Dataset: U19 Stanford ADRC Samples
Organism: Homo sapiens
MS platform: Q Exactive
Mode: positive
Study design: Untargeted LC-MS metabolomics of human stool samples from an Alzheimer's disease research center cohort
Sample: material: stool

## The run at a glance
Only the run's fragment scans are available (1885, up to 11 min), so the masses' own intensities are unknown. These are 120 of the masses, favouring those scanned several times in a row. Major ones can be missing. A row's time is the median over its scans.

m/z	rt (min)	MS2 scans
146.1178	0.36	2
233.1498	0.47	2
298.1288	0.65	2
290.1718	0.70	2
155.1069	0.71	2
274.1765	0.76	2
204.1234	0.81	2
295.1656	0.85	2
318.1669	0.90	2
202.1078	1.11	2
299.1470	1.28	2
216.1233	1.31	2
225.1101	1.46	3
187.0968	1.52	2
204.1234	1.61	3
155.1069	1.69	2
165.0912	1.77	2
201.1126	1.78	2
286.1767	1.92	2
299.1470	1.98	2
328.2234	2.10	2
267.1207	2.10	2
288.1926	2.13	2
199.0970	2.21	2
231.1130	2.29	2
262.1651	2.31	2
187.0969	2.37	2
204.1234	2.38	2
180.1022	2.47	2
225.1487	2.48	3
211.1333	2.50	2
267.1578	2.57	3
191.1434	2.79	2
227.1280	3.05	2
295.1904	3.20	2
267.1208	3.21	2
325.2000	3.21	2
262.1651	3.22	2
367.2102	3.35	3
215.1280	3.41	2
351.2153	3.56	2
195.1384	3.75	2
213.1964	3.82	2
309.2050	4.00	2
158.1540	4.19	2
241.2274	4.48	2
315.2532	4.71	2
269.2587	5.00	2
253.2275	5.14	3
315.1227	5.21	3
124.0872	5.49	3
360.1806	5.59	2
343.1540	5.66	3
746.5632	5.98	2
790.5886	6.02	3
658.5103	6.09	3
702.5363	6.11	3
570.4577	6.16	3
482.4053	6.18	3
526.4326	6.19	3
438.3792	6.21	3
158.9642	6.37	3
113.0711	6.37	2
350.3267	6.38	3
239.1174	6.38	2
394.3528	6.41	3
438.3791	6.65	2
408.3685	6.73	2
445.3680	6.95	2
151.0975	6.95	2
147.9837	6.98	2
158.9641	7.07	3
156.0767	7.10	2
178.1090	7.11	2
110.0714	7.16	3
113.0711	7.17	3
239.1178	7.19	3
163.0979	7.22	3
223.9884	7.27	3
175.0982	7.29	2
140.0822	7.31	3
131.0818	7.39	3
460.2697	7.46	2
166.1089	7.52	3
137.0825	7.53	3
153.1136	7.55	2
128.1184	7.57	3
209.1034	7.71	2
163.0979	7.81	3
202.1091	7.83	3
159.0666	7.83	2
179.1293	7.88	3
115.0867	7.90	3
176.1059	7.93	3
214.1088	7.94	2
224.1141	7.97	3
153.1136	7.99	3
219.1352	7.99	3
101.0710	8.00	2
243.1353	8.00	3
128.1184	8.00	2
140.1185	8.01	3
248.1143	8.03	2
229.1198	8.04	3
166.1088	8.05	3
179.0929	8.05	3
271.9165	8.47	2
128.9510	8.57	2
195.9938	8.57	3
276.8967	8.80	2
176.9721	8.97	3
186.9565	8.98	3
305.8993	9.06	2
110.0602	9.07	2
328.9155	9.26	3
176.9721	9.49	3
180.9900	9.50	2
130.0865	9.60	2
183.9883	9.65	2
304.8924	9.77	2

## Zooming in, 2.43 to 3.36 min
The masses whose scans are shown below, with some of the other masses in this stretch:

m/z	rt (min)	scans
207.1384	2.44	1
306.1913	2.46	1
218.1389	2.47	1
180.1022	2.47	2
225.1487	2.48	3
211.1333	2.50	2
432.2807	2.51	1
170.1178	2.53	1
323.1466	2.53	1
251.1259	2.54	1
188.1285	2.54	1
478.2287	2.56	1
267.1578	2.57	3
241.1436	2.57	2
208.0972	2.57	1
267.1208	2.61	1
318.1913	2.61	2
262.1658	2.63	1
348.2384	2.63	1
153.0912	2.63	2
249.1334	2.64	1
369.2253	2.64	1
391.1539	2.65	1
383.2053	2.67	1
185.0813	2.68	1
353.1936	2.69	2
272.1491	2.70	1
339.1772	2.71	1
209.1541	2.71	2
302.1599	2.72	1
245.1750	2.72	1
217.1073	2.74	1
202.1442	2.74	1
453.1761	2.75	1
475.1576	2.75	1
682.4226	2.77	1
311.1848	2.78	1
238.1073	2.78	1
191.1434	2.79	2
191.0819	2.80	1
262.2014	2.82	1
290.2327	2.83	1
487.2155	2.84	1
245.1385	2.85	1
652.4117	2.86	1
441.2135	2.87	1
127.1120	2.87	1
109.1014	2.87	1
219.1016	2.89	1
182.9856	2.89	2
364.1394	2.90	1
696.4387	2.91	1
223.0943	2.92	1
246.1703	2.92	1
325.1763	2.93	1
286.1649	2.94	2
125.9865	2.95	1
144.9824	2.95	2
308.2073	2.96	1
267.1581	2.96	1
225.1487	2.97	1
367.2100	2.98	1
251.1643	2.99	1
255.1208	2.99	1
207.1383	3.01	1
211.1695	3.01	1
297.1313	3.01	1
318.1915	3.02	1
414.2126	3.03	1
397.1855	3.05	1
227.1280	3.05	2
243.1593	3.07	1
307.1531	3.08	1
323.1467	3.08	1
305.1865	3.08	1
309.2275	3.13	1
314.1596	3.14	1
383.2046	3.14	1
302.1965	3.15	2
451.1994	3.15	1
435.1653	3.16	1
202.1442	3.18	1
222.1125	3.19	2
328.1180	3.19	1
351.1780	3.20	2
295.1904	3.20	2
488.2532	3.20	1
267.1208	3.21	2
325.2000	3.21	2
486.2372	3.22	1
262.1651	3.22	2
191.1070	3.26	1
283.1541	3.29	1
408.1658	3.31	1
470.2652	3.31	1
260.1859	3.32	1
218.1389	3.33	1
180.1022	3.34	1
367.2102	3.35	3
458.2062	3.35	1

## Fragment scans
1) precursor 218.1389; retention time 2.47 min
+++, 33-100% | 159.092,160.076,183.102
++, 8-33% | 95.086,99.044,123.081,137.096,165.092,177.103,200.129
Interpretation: The ion is C10H20NO4+.

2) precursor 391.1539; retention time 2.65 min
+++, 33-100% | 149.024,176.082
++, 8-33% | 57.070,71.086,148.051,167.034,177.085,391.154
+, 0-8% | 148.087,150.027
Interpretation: Fragments with one fitting formula: 71.086 C5H11+, 57.070 C4H9+.

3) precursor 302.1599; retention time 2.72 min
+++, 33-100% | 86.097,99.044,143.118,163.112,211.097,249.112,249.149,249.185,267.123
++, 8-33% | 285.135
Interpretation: Fragment formulas: 267.123 C14H19O5+, 249.112 C14H17O4+. The ion is C14H24NO6+.

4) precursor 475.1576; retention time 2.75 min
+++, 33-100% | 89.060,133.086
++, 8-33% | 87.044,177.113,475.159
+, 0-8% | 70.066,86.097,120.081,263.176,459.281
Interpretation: Fragments: 177.113 C8H17O4+, 133.086 C6H13O3+, 89.060 C4H9O2+, 87.044 C4H7O2+. Best ion formula, uncertain: C22H28NaO10+.

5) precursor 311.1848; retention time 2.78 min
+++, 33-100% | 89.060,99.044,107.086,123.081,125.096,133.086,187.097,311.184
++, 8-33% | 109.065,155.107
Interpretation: Ranked ion formulas (unconfirmed): C17H27O5+, score 0.56. If C17H27O5+: assigned ions: 187.097 C9H15O4+, 125.096 C8H13O+, 123.081 C8H11O+, 99.044 C5H7O2+.

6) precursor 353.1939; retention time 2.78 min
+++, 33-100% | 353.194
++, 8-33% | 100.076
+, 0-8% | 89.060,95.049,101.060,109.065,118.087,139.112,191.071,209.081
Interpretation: Fragments with one fitting formula: 139.112 C9H15O+, 118.087 C5H12NO2+, 109.065 C7H9O+, 101.060 C5H9O2+, 100.076 C5H10NO+.

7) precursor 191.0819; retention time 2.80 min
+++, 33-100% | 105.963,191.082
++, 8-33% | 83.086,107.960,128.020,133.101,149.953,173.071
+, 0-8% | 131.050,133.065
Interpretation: Best ion formula, uncertain: C10H11N2O2+. May be an in-source fragment.

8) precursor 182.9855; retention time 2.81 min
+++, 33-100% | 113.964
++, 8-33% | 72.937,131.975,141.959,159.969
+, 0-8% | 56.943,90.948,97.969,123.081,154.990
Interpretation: Reads as inorganic or metal-containing ion.

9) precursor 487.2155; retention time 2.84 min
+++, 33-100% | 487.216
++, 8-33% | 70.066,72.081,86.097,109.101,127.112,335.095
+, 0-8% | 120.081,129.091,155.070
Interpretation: Ranked ion formulas (unconfirmed): C18H35N2O13+, score 0.16. Fragments with one fitting formula: 127.112 C8H15O+, 109.101 C8H13+, 86.097 C5H12N+, 72.081 C4H10N+, 70.066 C4H8N+.

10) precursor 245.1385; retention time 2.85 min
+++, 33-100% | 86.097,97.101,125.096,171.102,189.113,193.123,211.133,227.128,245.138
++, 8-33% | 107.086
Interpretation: Neutral losses: H2O to 227.128. Fragments with one fitting formula: 125.096 C8H13O+, 107.086 C8H11+, 97.101 C7H13+, 86.097 C5H12N+.

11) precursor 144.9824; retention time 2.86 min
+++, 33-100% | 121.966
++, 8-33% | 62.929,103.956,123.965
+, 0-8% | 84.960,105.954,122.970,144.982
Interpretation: Reads as inorganic or metal-containing ion.

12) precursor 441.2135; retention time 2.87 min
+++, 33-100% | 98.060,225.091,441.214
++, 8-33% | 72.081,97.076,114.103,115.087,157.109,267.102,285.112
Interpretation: Assigned product ions: 225.091 C15H13O2+, 157.109 C6H13N4O+, 98.060 C5H8NO+, 97.076 C5H9N2+. Ion C23H29N4O5+, likely [M+H]+ of C23H28N4O5; structure open.
Candidates for C23H28N4O5 [M+H]+, with the chance of each: N=C(N)NCCCCNC(=O)C1c2cc(CCC(=O)O)ccc2OC1c1ccc(O)cc1 (in silico) (13%) | N=C(N)NCCCCNC(=O)C1C(c2ccc(O)cc2)C(C(=O)O)C1c1ccc(O)cc1 (in silico) (3%) | something else (84%)

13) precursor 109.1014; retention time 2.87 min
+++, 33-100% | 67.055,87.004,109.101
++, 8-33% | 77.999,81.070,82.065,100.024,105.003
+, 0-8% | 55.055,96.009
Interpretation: The ion is C8H13+. A better scan would help confirm this.

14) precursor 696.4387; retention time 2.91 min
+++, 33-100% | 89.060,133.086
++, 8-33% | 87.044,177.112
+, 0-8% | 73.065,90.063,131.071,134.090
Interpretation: Fragments: 133.086 C6H13O3+, 89.060 C4H9O2+. [M+NH4]+ of C30H62O16, probably HO-PEG15-OH, OCCOCCOCCOCCOCCOCCOCCOCCOCCOCCOCCOCCOCCOCCOCCO. Class: Organooxygen compounds.
Candidates for C30H62O16 [M+NH4]+, with the chance of each: HO-PEG15-OH, OCCOCCOCCOCCOCCOCCOCCOCCOCCOCCOCCOCCOCCOCCOCCO (88%) | something else (12%)

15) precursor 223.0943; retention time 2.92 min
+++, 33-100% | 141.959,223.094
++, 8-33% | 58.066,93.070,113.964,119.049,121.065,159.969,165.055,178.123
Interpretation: Ion C10H16NaO4+, likely [M+Na]+ of C10H16O4; structure open.

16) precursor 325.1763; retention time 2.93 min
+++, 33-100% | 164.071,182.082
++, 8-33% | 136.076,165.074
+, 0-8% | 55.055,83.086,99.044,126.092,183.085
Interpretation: Best ion formula, uncertain: C16H25N2O5+. This ion alone may not settle the call.

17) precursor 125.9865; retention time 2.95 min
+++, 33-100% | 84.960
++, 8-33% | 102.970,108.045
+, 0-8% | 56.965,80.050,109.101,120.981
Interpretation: Reads as calcium adduct ion (CaC3H4NO2+).

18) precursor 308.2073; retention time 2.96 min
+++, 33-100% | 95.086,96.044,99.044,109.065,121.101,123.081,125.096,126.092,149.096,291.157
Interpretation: Fragment formulas: 123.081 C8H11O+, 99.044 C5H7O2+, 95.086 C7H11+. Best ion formula, uncertain: C14H30NO6+.

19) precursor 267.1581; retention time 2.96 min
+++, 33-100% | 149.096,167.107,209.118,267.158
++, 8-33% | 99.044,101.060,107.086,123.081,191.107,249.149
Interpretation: Ranked ion formulas (unconfirmed): C15H23O4+, score 0.83. If C15H23O4+: assigned product ions: 209.118 C12H17O3+, 167.107 C10H15O2+, 149.096 C10H13O+. Neutral losses: H2O to 249.149.

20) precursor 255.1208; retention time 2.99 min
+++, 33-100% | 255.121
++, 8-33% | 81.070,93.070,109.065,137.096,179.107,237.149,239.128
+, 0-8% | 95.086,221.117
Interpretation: Assigned product ions: 137.096 C9H13O+, 109.065 C7H9O+, 81.070 C6H9+. Ion C11H20NaO5+, likely [M+Na]+ of C11H20O5; structure open.

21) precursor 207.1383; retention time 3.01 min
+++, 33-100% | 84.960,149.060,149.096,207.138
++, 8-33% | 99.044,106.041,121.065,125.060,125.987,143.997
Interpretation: Assigned ions: 149.096 C10H13O+, 149.060 C9H9O2+, 125.060 C7H9O2+, 121.065 C8H9O+. The ion is C13H19O2+.

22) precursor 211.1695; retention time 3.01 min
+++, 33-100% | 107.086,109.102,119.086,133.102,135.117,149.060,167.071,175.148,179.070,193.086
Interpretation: Peaks explained: 135.117 C10H15+, 133.102 C10H13+, 109.102 C8H13+. Ion C13H23O2+, likely [M+H]+ of C13H22O2; structure open.

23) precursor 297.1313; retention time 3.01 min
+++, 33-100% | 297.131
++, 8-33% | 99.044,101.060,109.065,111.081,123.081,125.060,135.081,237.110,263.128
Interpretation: Ion C13H22NaO6+, likely [M+Na]+ of C13H22O6; structure open. A better scan would help confirm this.

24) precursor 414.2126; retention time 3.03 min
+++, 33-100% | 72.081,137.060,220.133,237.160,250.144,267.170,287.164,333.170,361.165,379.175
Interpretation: Peaks explained: 379.175 C20H27O7+, 361.165 C20H25O6+, 250.144 C14H20NO3+, 220.133 C13H18NO2+. Best ion formula, uncertain: C20H32NO8+.

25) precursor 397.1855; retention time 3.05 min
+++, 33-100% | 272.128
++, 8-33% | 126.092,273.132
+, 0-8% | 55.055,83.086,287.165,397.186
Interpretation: The ion is C20H29O8+. A better scan would help confirm this. Some main peaks are unassigned, so the spectrum may be mixed.

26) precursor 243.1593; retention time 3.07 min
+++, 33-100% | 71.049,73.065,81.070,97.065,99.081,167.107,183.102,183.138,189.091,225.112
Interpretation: Assigned product ions: 183.102 C10H15O3+, 167.107 C10H15O2+, 71.049 C4H7O+. Ion C13H23O4+, likely [M+H]+ of C13H22O4; structure open.

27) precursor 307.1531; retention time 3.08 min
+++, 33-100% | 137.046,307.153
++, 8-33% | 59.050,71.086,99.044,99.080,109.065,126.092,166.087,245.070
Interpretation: Fragment formulas: 99.080 C6H11O+, 71.086 C5H11+, 59.050 C3H7O+. Best ion formula, uncertain: C15H24NaO5+.

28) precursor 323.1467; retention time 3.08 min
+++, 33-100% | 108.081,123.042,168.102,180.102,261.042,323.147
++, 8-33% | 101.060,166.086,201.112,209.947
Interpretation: The ion is C15H24NaO6+. This ion alone may not settle the call. Some main peaks are unassigned, so the spectrum may be mixed.

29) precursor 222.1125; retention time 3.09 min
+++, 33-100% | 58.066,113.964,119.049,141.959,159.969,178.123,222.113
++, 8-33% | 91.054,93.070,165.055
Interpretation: Assigned ions: 178.123 C11H16NO+, 165.055 C9H9O3+, 119.049 C8H7O+, 93.070 C7H9+, 91.054 C7H7+, 58.066 C3H8N+. Best ion formula, uncertain: C12H16NO3+.

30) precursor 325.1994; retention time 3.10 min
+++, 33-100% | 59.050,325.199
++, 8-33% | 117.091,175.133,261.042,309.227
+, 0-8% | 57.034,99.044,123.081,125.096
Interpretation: Fragments with one fitting formula: 123.081 C8H11O+, 117.091 C6H13O2+, 99.044 C5H7O2+, 59.050 C3H7O+, 57.034 C3H5O+.

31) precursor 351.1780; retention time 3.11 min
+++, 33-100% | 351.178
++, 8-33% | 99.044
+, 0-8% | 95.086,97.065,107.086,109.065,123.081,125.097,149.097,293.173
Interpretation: Fragment formulas: 125.097 C8H13O+, 99.044 C5H7O2+. Best ion formula, uncertain: C17H28NaO6+.

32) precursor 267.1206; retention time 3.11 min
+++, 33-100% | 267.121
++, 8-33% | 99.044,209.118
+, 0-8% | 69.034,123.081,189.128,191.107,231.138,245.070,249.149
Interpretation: Peaks explained: 209.118 C12H17O3+, 99.044 C5H7O2+. Ion C12H20NaO5+, likely [M+Na]+ of C12H20O5; structure open.

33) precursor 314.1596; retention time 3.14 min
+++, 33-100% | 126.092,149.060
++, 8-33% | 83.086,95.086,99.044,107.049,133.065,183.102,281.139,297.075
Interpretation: Best ion formula, uncertain: C15H24NO6+.

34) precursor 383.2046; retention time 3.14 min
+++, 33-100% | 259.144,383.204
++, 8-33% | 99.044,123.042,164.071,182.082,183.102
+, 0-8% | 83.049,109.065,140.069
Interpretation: Fragments with one fitting formula: 109.065 C7H9O+, 99.044 C5H7O2+, 83.049 C5H7O+.

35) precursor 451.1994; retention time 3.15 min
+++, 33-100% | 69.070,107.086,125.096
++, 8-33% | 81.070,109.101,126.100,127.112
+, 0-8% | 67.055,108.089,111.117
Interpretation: Fragments with one fitting formula: 127.112 C8H15O+, 125.096 C8H13O+, 107.086 C8H11+, 81.070 C6H9+, 69.070 C5H9+.

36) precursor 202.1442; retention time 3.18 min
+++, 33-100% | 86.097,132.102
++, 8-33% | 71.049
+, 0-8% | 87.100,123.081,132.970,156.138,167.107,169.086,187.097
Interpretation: Fragments: 132.102 C6H14NO2+, 86.097 C5H12N+. Ion C10H20NO3+, likely [M+H]+ of C10H19NO3; structure open. Class: Carboxylic acids and derivatives.

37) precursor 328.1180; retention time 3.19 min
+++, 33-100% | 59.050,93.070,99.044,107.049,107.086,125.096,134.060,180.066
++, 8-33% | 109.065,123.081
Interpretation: Ranked ion formulas (unconfirmed): C18H18NO5+, score 0.83. If C18H18NO5+: assigned ions: 180.066 C9H10NO3+, 125.096 C8H13O+, 107.049 C7H7O+, 59.050 C3H7O+.

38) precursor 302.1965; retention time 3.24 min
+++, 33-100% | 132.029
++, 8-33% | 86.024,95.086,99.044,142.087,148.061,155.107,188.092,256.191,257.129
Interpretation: Ion C15H28NO5+, likely [M+H]+ of C15H27NO5; structure open. Class: Carboxylic acids and derivatives.

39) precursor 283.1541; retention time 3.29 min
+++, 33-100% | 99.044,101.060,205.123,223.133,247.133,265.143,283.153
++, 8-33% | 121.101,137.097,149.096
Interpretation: Fragments: 265.143 C15H21O4+, 247.133 C15H19O3+, 223.133 C13H19O3+, 205.123 C13H17O2+, 101.060 C5H9O2+, 99.044 C5H7O2+. Best ion formula, uncertain: C15H23O5+.

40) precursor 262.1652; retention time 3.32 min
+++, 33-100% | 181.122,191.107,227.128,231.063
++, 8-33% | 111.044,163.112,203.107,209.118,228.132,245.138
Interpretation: This mass peaks at the same time as that of scan 32, and the two masses fit one molecule, C12H20O5, as [M+Na]+ there and [M+NH4]+ here. So this ion is probably C12H24NO5+.

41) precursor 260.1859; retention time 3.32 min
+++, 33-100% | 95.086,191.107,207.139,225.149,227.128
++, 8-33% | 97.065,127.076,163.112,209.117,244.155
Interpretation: The ion is C13H26NO4+.

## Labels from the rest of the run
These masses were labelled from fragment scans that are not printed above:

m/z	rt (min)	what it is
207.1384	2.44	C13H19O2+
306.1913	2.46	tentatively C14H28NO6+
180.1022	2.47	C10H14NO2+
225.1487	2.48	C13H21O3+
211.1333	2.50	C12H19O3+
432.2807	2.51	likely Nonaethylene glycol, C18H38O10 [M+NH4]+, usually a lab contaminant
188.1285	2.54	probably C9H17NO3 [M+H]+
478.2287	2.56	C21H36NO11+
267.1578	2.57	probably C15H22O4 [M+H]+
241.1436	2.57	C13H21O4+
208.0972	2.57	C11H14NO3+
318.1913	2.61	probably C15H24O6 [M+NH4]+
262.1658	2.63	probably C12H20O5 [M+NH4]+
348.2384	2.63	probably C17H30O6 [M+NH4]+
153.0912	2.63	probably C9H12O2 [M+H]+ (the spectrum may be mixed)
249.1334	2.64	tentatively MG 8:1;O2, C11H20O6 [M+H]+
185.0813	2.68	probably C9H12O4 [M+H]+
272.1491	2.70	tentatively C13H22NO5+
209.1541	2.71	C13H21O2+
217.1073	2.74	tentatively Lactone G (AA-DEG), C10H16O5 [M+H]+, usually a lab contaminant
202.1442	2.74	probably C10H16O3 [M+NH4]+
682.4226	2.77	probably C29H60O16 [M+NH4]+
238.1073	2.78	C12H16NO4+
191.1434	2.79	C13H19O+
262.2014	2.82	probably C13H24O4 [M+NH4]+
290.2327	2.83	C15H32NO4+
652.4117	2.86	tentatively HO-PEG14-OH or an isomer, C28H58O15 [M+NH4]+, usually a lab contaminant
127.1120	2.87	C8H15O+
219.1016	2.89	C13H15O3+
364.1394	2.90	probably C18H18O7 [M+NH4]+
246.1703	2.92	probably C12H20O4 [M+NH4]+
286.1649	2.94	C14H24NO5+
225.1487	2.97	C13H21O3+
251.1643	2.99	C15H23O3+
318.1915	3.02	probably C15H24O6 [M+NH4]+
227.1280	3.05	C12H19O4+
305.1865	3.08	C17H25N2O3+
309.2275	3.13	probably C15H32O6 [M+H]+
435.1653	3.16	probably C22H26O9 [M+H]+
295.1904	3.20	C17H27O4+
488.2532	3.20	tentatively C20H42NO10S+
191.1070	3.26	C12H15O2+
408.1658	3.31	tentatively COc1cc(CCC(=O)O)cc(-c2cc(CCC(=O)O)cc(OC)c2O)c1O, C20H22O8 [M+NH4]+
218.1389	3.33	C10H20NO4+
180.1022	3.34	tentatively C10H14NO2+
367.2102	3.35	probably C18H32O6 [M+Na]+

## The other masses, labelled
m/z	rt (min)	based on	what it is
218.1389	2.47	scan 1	C10H20NO4+
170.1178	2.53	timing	probably [M+H-H2O]+ of the molecule that gives 188.1285 (C9H17NO3)
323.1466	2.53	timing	probably [M+Na]+ of the molecule that gives 318.1913 (C15H24O6)
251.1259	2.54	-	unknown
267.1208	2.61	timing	probably [M+Na]+ of the molecule that gives 262.1658 (C12H20O5)
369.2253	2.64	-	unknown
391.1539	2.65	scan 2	unknown
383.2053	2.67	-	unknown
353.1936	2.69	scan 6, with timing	probably [M+Na]+ of the molecule that gives 348.2384 (C17H30O6)
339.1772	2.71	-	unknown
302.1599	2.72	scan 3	C14H24NO6+
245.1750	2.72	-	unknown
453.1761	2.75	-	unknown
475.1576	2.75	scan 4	tentatively C22H28NaO10+
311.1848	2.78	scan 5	unknown
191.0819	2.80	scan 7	tentatively C10H11N2O2+
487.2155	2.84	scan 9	unknown
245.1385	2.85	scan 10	unknown
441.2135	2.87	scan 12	probably C23H28N4O5 [M+H]+
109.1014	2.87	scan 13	probably C8H13+
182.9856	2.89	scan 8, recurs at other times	probably an inorganic or metal-containing ion (perhaps background, or a peak's tail)
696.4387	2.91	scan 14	likely HO-PEG15-OH, C30H62O16 [M+NH4]+, usually a lab contaminant
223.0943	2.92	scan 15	probably C10H16O4 [M+Na]+
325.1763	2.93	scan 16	tentatively C16H25N2O5+
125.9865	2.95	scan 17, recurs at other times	probably a calcium adduct ion (perhaps background, or a peak's tail)
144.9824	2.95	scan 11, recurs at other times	probably an inorganic or metal-containing ion (perhaps background, or a peak's tail)
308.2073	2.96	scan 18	tentatively C14H30NO6+
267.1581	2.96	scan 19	unknown
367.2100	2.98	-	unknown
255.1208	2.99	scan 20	probably C11H20O5 [M+Na]+
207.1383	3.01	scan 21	C13H19O2+
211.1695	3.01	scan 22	probably C13H22O2 [M+H]+
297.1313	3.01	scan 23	probably C13H22O6 [M+Na]+
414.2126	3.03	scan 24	tentatively C20H32NO8+
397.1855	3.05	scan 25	probably C20H29O8+ (the spectrum may be mixed)
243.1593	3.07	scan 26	probably C13H22O4 [M+H]+
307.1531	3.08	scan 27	tentatively C15H24NaO5+
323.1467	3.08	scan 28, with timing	probably [M+Na]+ of the molecule that gives 318.1915 (C15H24O6)
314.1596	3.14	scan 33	tentatively C15H24NO6+
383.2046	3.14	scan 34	unknown
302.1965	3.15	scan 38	probably C15H27NO5 [M+H]+
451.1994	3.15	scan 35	unknown
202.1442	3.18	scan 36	probably C10H19NO3 [M+H]+
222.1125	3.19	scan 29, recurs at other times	tentatively C12H16NO3+ (perhaps background, or a peak's tail)
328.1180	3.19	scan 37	unknown
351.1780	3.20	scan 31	tentatively C17H28NaO6+
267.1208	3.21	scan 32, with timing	probably [M+Na]+ of the molecule that gives 262.1651 (C12H20O5)
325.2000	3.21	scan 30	unknown
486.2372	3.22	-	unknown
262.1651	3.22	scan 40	probably C12H20O5 [M+NH4]+
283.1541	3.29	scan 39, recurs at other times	tentatively C15H23O5+ (perhaps background, or a peak's tail)
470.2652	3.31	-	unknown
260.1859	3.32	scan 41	C13H26NO4+
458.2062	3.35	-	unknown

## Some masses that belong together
- At 2.54 min, 2 masses probably come from one molecule, C9H17NO3: 188.1285 [M+H]+ and 170.1178 [M+H-H2O]+.
- At 2.61 min, 2 masses probably come from one molecule, C15H24O6: 318.1913 [M+NH4]+ and 323.1466 [M+Na]+.
- At 2.63 min, 2 masses probably come from one molecule, C12H20O5: 262.1658 [M+NH4]+ and 267.1208 [M+Na]+.
- At 2.63 min, 2 masses probably come from one molecule, C17H30O6: 348.2384 [M+NH4]+ and 353.1936 [M+Na]+.
- At 3.02 min, 2 masses probably come from one molecule, C15H24O6: 318.1915 [M+NH4]+ and 323.1467 [M+Na]+.
- At 3.22 min, 2 masses probably come from one molecule, C12H20O5: 262.1651 [M+NH4]+ and 267.1208 [M+Na]+.